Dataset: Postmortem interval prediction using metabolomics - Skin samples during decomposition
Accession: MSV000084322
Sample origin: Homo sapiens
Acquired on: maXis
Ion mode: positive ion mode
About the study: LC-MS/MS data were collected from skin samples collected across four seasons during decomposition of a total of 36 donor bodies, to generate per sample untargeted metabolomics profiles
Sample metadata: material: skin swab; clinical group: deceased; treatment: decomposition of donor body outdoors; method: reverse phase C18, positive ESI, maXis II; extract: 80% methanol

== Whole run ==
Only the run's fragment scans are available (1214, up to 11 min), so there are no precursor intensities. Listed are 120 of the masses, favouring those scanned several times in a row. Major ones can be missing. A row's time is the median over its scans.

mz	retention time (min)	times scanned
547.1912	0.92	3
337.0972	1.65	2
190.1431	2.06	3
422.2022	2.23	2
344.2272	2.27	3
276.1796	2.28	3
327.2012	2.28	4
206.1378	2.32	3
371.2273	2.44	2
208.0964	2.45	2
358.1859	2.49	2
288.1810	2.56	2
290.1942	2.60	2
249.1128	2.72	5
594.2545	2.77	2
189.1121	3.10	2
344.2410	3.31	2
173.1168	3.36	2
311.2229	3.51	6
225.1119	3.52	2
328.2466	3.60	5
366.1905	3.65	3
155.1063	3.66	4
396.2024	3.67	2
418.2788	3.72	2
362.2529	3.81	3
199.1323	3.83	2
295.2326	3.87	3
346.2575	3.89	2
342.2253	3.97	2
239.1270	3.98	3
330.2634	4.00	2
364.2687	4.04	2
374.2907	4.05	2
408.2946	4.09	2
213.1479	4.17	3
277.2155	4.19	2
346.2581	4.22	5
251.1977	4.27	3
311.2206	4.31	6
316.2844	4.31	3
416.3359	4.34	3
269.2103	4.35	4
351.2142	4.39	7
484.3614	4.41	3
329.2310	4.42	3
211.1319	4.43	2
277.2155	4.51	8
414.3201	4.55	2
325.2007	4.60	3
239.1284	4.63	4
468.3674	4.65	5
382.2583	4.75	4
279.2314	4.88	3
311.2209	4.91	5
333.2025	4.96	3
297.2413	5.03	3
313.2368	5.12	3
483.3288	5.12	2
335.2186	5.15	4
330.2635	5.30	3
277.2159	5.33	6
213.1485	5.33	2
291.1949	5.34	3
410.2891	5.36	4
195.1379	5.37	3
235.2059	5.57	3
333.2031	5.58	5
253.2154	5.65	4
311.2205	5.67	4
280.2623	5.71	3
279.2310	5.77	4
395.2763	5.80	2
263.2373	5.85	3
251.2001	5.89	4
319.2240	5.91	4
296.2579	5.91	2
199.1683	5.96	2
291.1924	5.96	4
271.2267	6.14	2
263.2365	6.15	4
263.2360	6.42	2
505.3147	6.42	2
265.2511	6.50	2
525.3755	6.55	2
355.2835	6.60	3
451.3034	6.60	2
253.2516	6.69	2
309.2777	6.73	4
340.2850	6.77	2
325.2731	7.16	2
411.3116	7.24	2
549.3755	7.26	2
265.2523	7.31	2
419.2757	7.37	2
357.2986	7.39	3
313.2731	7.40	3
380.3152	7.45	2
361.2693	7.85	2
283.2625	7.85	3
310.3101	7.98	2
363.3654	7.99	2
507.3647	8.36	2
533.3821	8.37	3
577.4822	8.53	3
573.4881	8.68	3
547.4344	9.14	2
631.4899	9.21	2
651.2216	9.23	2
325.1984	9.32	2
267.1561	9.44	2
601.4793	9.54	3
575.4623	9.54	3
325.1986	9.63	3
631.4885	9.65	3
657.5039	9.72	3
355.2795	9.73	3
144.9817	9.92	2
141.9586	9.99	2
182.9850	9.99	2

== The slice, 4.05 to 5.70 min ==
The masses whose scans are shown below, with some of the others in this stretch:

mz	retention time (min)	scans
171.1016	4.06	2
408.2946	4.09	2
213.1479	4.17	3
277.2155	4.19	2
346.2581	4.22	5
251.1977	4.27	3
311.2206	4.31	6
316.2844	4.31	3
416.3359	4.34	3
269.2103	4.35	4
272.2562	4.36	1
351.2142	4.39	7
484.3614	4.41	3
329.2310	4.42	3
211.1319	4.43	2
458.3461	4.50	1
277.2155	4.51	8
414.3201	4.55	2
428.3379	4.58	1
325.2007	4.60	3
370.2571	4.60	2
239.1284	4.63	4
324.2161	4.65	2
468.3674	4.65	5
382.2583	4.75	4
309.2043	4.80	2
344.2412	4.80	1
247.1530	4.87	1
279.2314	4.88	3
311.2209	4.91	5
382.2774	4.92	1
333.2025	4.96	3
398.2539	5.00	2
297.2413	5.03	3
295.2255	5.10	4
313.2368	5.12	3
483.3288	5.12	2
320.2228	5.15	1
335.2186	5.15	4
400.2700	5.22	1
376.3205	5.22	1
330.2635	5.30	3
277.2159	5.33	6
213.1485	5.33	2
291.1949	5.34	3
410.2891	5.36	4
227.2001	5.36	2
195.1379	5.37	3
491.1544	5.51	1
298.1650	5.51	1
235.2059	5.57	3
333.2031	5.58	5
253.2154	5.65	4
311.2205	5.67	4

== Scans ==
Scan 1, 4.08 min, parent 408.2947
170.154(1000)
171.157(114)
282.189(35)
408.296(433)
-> Formula candidates: C20H42NO7+, score 0.56.

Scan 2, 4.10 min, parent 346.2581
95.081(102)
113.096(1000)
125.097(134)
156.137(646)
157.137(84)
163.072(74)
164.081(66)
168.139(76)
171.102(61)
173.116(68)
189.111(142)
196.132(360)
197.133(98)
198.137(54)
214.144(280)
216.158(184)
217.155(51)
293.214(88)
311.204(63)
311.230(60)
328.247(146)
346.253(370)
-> Ion C18H36NO5+, likely [M+H]+ of C18H35NO5; structure open. A better scan would help confirm this. Estimated probability 0.80.
Peak assignments: 328.247 C18H34NO4+ (loss of H2O); 293.214 C18H29O3+ (loss of 2 H2O + NH3); 216.158 C11H22NO3+; 214.144 C11H20NO3+; 189.111 C9H17O4+; 173.116 C9H17O3+; 171.102 C9H15O3+; 168.139 C10H18NO+; 156.137 C9H18NO+; 125.097 C8H13O+; 113.096 C7H13O+

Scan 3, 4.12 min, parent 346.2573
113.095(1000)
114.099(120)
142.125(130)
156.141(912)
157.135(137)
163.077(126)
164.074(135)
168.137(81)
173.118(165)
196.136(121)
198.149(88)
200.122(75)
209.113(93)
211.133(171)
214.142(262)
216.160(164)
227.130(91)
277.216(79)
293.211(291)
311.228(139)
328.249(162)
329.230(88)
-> Best ion formula, uncertain: C18H36NO5+. A better scan would help confirm this. Estimated probability 0.75.
Peak assignments: 329.230 C18H33O5+ (loss of NH3); 328.249 C18H34NO4+ (loss of H2O); 293.211 C18H29O3+ (loss of 2 H2O + NH3); 216.160 C11H22NO3+; 214.142 C11H20NO3+; 198.149 C11H20NO2+; 173.118 C9H17O3+; 168.137 C10H18NO+; 163.077 C10H11O2+; 113.095 C7H13O+

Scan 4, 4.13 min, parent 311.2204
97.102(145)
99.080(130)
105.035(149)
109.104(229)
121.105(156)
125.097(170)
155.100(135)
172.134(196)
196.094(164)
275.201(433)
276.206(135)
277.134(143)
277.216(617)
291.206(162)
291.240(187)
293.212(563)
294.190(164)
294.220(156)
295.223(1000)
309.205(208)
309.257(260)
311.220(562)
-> Best ion formula, uncertain: C18H31O4+. Much of the strong signal is not assigned to this ion.

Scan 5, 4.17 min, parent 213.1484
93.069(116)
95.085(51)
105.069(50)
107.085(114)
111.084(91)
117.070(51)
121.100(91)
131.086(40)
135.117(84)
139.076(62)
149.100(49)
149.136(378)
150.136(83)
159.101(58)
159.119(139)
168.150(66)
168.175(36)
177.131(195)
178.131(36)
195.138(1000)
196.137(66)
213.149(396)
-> Ion C12H21O3+, likely [M+H]+ of C12H20O3; structure open. Estimated probability 0.79.
Ranked candidates: Dodecanedioic acid, O=C(O)CCCCCCCCCCC(=O)O as [M+H-H2O]+ 17%; oxacyclotridecane-2,9-dione, O=C1CCCCCCC(=O)OCCCC1 as [M+H]+ 5%; something else 78%
Peak assignments: 213.149 C12H21O3+ (precursor); 195.138 C12H19O2+ (loss of H2O); 159.101 C8H15O3+ (loss of C4H6); 139.076 C8H11O2+ (loss of C4H10O); 135.117 C10H15+ (loss of C2H6O3); 121.100 C9H13+ (loss of C3H8O3); 117.070 C9H9+; 107.085 C8H11+; 105.069 C8H9+; 95.085 C7H11+; 93.069 C7H9+

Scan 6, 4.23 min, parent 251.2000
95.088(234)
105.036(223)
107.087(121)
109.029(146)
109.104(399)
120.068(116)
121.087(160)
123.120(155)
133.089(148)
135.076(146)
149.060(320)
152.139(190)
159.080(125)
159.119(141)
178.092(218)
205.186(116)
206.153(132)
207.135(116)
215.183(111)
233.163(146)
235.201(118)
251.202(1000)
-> Best ion formula, uncertain: C16H27O2+. A better scan would help confirm this. Much of the strong signal is not assigned to this ion.

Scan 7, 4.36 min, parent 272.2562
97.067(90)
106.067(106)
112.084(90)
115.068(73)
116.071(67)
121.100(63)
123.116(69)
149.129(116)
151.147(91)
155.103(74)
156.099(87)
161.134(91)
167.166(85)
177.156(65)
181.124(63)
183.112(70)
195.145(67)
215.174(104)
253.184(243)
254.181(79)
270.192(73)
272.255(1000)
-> Best ion formula, uncertain: C16H34NO2+. A better scan would help confirm this.

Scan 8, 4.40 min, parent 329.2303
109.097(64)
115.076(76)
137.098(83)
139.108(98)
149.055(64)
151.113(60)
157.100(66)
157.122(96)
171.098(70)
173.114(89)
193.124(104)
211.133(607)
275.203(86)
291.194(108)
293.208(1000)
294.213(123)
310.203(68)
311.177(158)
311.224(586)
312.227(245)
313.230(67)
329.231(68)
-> Ion C18H33O5+, likely [M+H]+ of C18H32O5; structure open. Estimated probability 0.80.
Peak assignments: 329.231 C18H33O5+ (precursor); 311.224 C18H31O4+ (loss of H2O); 293.208 C18H29O3+ (loss of 2 H2O); 275.203 C18H27O2+ (loss of 3 H2O); 211.133 C12H19O3+; 157.122 C9H17O2+; 157.100 C12H13+; 151.113 C10H15O+; 137.098 C9H13O+; 115.076 C6H11O2+

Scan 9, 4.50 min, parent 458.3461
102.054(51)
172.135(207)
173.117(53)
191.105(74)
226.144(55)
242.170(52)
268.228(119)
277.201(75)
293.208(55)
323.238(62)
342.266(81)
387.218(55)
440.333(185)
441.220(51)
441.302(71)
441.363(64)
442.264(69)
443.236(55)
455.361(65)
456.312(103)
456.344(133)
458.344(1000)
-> By mass alone: 172.135 C9H18NO2+, 102.054 C4H8NO2+.

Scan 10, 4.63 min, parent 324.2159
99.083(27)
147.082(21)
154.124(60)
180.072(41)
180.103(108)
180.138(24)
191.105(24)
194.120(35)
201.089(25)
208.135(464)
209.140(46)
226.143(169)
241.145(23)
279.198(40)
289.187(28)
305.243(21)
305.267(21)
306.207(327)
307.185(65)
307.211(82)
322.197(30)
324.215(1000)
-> Best ion formula, uncertain: C18H30NO4+. Estimated probability 0.76.
Peak assignments: 324.215 C18H30NO4+ (precursor); 306.207 C18H28NO3+ (loss of H2O); 279.198 C17H27O3+ (loss of CH3NO); 241.145 C13H21O4+ (loss of C5H9N); 226.143 C12H20NO3+ (loss of C6H10O); 208.135 C12H18NO2+; 180.138 C11H18NO+; 180.103 C10H14NO2+; 154.124 C9H16NO+; 147.082 C10H11O+

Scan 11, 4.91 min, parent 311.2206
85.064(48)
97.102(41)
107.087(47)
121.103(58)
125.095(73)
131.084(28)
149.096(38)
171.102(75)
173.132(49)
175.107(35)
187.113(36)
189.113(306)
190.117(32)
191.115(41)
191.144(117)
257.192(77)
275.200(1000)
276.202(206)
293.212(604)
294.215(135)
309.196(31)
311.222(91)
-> Ion formula C18H31O4+; adduct and structure open. Estimated probability 1.00.
Peak assignments: 311.222 C18H31O4+ (precursor); 293.212 C18H29O3+ (loss of H2O); 275.200 C18H27O2+ (loss of 2 H2O); 257.192 C18H25O+ (loss of 3 H2O); 191.144 C13H19O+; 189.113 C9H17O4+; 171.102 C9H15O3+; 125.095 C8H13O+; 107.087 C8H11+; 97.102 C7H13+; 85.064 C5H9O+

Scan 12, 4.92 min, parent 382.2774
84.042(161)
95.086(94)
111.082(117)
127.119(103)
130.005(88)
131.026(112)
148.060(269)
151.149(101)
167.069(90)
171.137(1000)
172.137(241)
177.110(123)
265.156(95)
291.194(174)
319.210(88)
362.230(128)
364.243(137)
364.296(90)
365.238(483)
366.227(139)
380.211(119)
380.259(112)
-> Ion formula C18H40NO7+; adduct and structure open. A better scan would help confirm this.

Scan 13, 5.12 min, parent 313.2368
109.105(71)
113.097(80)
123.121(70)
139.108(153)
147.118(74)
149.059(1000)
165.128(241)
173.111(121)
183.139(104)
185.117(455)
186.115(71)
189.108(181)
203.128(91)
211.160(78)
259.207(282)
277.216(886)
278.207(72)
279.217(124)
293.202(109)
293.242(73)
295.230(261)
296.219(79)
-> Ion formula C18H33O4+; adduct and structure open. Estimated probability 0.94.
Peak assignments: 295.230 C18H31O3+ (loss of H2O); 277.216 C18H29O2+ (loss of 2 H2O); 259.207 C18H27O+ (loss of 3 H2O); 203.128 C10H19O4+; 185.117 C10H17O3+; 183.139 C11H19O2+; 165.128 C11H17O+; 149.059 C9H9O2+; 147.118 C11H15+; 113.097 C7H13O+

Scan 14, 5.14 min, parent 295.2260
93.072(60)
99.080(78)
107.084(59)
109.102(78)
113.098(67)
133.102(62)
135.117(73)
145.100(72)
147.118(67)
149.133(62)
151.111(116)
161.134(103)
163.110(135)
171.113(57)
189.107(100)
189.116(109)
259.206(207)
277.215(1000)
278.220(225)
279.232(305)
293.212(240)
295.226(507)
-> Ion formula C18H31O3+; adduct and structure open. Estimated probability 0.99.
Peak assignments: 295.226 C18H31O3+ (precursor); 277.215 C18H29O2+ (loss of H2O); 259.206 C18H27O+ (loss of 2 H2O); 163.110 C11H15O+; 161.134 C12H17+; 151.111 C10H15O+; 149.133 C11H17+; 147.118 C11H15+; 145.100 C11H13+; 135.117 C10H15+; 133.102 C10H13+; 113.098 C7H13O+; 109.102 C8H13+; 107.084 C8H11+; 99.080 C6H11O+

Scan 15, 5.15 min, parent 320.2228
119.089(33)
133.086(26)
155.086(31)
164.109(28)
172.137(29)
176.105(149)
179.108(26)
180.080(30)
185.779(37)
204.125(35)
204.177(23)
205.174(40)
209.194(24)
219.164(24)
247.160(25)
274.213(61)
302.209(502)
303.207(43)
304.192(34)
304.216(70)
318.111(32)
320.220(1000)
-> Best ion formula, uncertain: C19H30NO3+. Estimated probability 0.69.
Ranked candidates for C19H29NO3 [M+H]+: Dihydrotetrabenazine, COc1cc2c(cc1OC)C1CC(O)C(CC(C)C)CN1CC2 25%; CC12CCC(=O)NC1CCC1C2CCC2(C)C(C(=O)O)CCC12 5%; something else 70%
Peak assignments: 320.220 C19H30NO3+ (precursor); 304.192 C18H26NO3+ (loss of CH4); 302.209 C19H28NO2+ (loss of H2O); 179.108 C11H15O2+; 155.086 C12H11+

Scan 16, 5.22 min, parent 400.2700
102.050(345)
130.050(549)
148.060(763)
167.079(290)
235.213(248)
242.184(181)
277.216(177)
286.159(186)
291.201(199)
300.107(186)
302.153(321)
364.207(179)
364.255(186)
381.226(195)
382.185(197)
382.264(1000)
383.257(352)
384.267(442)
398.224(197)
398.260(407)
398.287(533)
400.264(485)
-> Best ion formula, uncertain: C21H38NO6+. A better scan would help confirm this.

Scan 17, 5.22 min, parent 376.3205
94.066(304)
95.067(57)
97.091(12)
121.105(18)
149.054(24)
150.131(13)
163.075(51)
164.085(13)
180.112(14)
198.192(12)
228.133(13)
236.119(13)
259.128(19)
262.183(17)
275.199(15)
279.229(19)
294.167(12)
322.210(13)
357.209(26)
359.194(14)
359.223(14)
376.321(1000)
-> Best ion formula, uncertain: C24H42NO2+. Estimated probability 0.60.
Ranked candidates for C24H41NO2 [M+H]+: 4-(heptadecylamino)benzoic acid, CCCCCCCCCCCCCCCCCNc1ccc(C(=O)O)cc1 9%; 4-(15-methylhexadecylamino)benzoic acid, CC(C)CCCCCCCCCCCCCCNc1ccc(C(=O)O)cc1 4%; something else 87%
Peak assignments: 376.321 C24H42NO2+ (precursor); 279.229 C18H31O2+ (loss of C6H11N); 275.199 C18H27O2+; 262.183 C16H24NO2+; 163.075 C10H11O2+; 94.066 C6H8N+

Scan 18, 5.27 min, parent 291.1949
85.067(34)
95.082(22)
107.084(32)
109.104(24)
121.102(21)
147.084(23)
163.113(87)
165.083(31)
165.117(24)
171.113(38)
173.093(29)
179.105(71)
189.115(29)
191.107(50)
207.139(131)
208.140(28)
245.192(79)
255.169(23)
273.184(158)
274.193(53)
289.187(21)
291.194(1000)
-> Ion formula C18H27O3+; adduct and structure open. Estimated probability 0.99.
Ranked candidates for C18H26O3 [M+H]+: oxabolone, CC12CCC3C4CCC(=O)C(O)=C4CCC3C1CCC2O 10%; CC(C)C(=O)C=C1C(=O)CC23CCCC(C)(C)C2CC1O3 5%; something else 85%
Peak assignments: 273.184 C18H25O2+ (loss of H2O); 245.192 C17H25O+ (loss of CH2O2); 207.139 C13H19O2+ (loss of C5H8O); 191.107 C12H15O2+; 179.105 C11H15O2+; 163.113 C11H15O+; 121.102 C9H13+; 107.084 C8H11+

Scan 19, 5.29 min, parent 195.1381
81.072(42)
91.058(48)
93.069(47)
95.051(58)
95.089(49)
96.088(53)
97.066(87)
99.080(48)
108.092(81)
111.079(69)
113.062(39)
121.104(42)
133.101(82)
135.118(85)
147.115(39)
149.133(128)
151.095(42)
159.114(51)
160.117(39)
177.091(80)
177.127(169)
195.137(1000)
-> Ion formula C12H19O2+; adduct and structure open. Estimated probability 0.98.
Peak assignments: 195.137 C12H19O2+ (precursor); 177.127 C12H17O+ (loss of H2O); 149.133 C11H17+ (loss of CH2O2); 135.118 C10H15+ (loss of C2H4O2); 133.101 C10H13+ (loss of C2H6O2); 111.079 C7H11O+ (loss of C5H8O); 99.080 C6H11O+ (loss of C6H8O); 97.066 C6H9O+ (loss of C6H10O); 93.069 C7H9+

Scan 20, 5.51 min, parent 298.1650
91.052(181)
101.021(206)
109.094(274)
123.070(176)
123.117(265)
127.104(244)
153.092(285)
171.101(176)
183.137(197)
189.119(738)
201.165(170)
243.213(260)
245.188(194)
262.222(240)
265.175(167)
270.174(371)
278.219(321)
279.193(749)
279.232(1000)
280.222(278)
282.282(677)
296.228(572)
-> By mass alone: 123.117 C9H15+.

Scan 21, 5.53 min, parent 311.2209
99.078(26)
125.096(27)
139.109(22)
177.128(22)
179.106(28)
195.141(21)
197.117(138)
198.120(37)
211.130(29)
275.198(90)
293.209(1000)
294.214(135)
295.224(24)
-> Ion C18H31O4+, likely [M+H]+ of C18H30O4; structure open. Estimated probability 0.90.
Peak assignments: 293.209 C18H29O3+ (loss of H2O); 275.198 C18H27O2+ (loss of 2 H2O); 197.117 C11H17O3+

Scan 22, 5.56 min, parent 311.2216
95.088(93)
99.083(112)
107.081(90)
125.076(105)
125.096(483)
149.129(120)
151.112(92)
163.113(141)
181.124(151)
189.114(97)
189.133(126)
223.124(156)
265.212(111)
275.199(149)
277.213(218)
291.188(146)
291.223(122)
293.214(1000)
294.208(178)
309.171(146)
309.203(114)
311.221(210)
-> Ion C18H31O4+, likely [M+H]+ of C18H30O4; structure open. Estimated probability 0.91.
Peak assignments: 311.221 C18H31O4+ (precursor); 293.214 C18H29O3+ (loss of H2O); 275.199 C18H27O2+ (loss of 2 H2O); 189.114 C9H17O4+; 181.124 C11H17O2+; 163.113 C11H15O+; 151.112 C10H15O+; 125.096 C8H13O+

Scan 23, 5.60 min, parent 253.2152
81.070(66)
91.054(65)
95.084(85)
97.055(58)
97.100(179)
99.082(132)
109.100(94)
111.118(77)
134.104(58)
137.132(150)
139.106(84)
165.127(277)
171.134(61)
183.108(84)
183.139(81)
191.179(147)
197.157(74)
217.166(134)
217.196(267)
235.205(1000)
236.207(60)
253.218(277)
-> Ion formula C16H29O2+; adduct and structure open. Estimated probability 0.98.
Peak assignments: 253.218 C16H29O2+ (precursor); 235.205 C16H27O+ (loss of H2O); 217.196 C16H25+ (loss of 2 H2O); 191.179 C14H23+ (loss of C2H6O2); 183.139 C11H19O2+ (loss of C5H10); 165.127 C11H17O+ (loss of C5H12O); 137.132 C10H17+; 111.118 C8H15+; 109.100 C8H13+; 99.082 C6H11O+; 97.100 C7H13+; 95.084 C7H11+; 91.054 C7H7+; 81.070 C6H9+

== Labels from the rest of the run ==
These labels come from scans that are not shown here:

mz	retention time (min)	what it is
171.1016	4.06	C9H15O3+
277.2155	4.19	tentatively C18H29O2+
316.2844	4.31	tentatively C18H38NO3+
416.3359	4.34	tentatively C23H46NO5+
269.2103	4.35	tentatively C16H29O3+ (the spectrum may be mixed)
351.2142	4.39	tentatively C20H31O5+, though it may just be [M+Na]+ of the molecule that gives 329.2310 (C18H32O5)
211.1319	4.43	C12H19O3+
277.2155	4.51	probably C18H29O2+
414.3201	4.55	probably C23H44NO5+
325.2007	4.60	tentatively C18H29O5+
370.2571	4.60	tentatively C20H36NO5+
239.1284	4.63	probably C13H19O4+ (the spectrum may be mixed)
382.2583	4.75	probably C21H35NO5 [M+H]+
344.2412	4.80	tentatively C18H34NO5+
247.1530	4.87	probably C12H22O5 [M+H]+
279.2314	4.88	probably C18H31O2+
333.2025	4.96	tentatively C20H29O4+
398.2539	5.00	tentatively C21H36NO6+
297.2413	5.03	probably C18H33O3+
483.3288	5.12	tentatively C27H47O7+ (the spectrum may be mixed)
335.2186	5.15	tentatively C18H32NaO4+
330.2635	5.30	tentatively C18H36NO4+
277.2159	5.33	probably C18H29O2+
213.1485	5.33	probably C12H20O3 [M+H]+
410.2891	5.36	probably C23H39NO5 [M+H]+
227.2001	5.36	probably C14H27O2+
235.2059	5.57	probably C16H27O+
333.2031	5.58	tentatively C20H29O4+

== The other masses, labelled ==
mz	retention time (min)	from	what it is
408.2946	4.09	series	probably a PEG-type polymer or detergent, in a series 44.026 Da apart in neutral mass
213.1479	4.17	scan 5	probably C12H20O3 [M+H]+
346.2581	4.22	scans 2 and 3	probably C18H35NO5 [M+H]+
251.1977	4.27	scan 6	tentatively C16H27O2+ (the spectrum may be mixed)
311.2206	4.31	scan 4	tentatively C18H31O4+ (the spectrum may be mixed)
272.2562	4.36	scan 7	tentatively C16H34NO2+
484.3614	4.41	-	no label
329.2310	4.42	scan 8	probably C18H32O5 [M+H]+
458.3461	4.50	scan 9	no label
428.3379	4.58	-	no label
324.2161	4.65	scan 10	tentatively C18H30NO4+
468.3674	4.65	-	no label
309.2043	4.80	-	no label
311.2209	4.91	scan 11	C18H31O4+
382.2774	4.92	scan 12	probably C18H40NO7+
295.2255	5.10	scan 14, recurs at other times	C18H31O3+ (perhaps background, or a peak's tail)
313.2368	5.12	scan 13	C18H33O4+
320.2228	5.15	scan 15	tentatively C19H30NO3+
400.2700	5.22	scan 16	tentatively C21H38NO6+
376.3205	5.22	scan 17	tentatively C24H42NO2+
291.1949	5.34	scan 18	C18H27O3+
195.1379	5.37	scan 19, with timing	probably [M+H-H2O]+ of the molecule that gives 213.1485 (C12H20O3)
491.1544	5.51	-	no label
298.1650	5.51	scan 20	no label
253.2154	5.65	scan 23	C16H29O2+
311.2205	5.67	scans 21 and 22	probably C18H30O4 [M+H]+

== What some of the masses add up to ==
- At 5.33 min, 2 masses probably come from one molecule, C12H20O3: 213.1485 [M+H]+ and 195.1379 [M+H-H2O]+.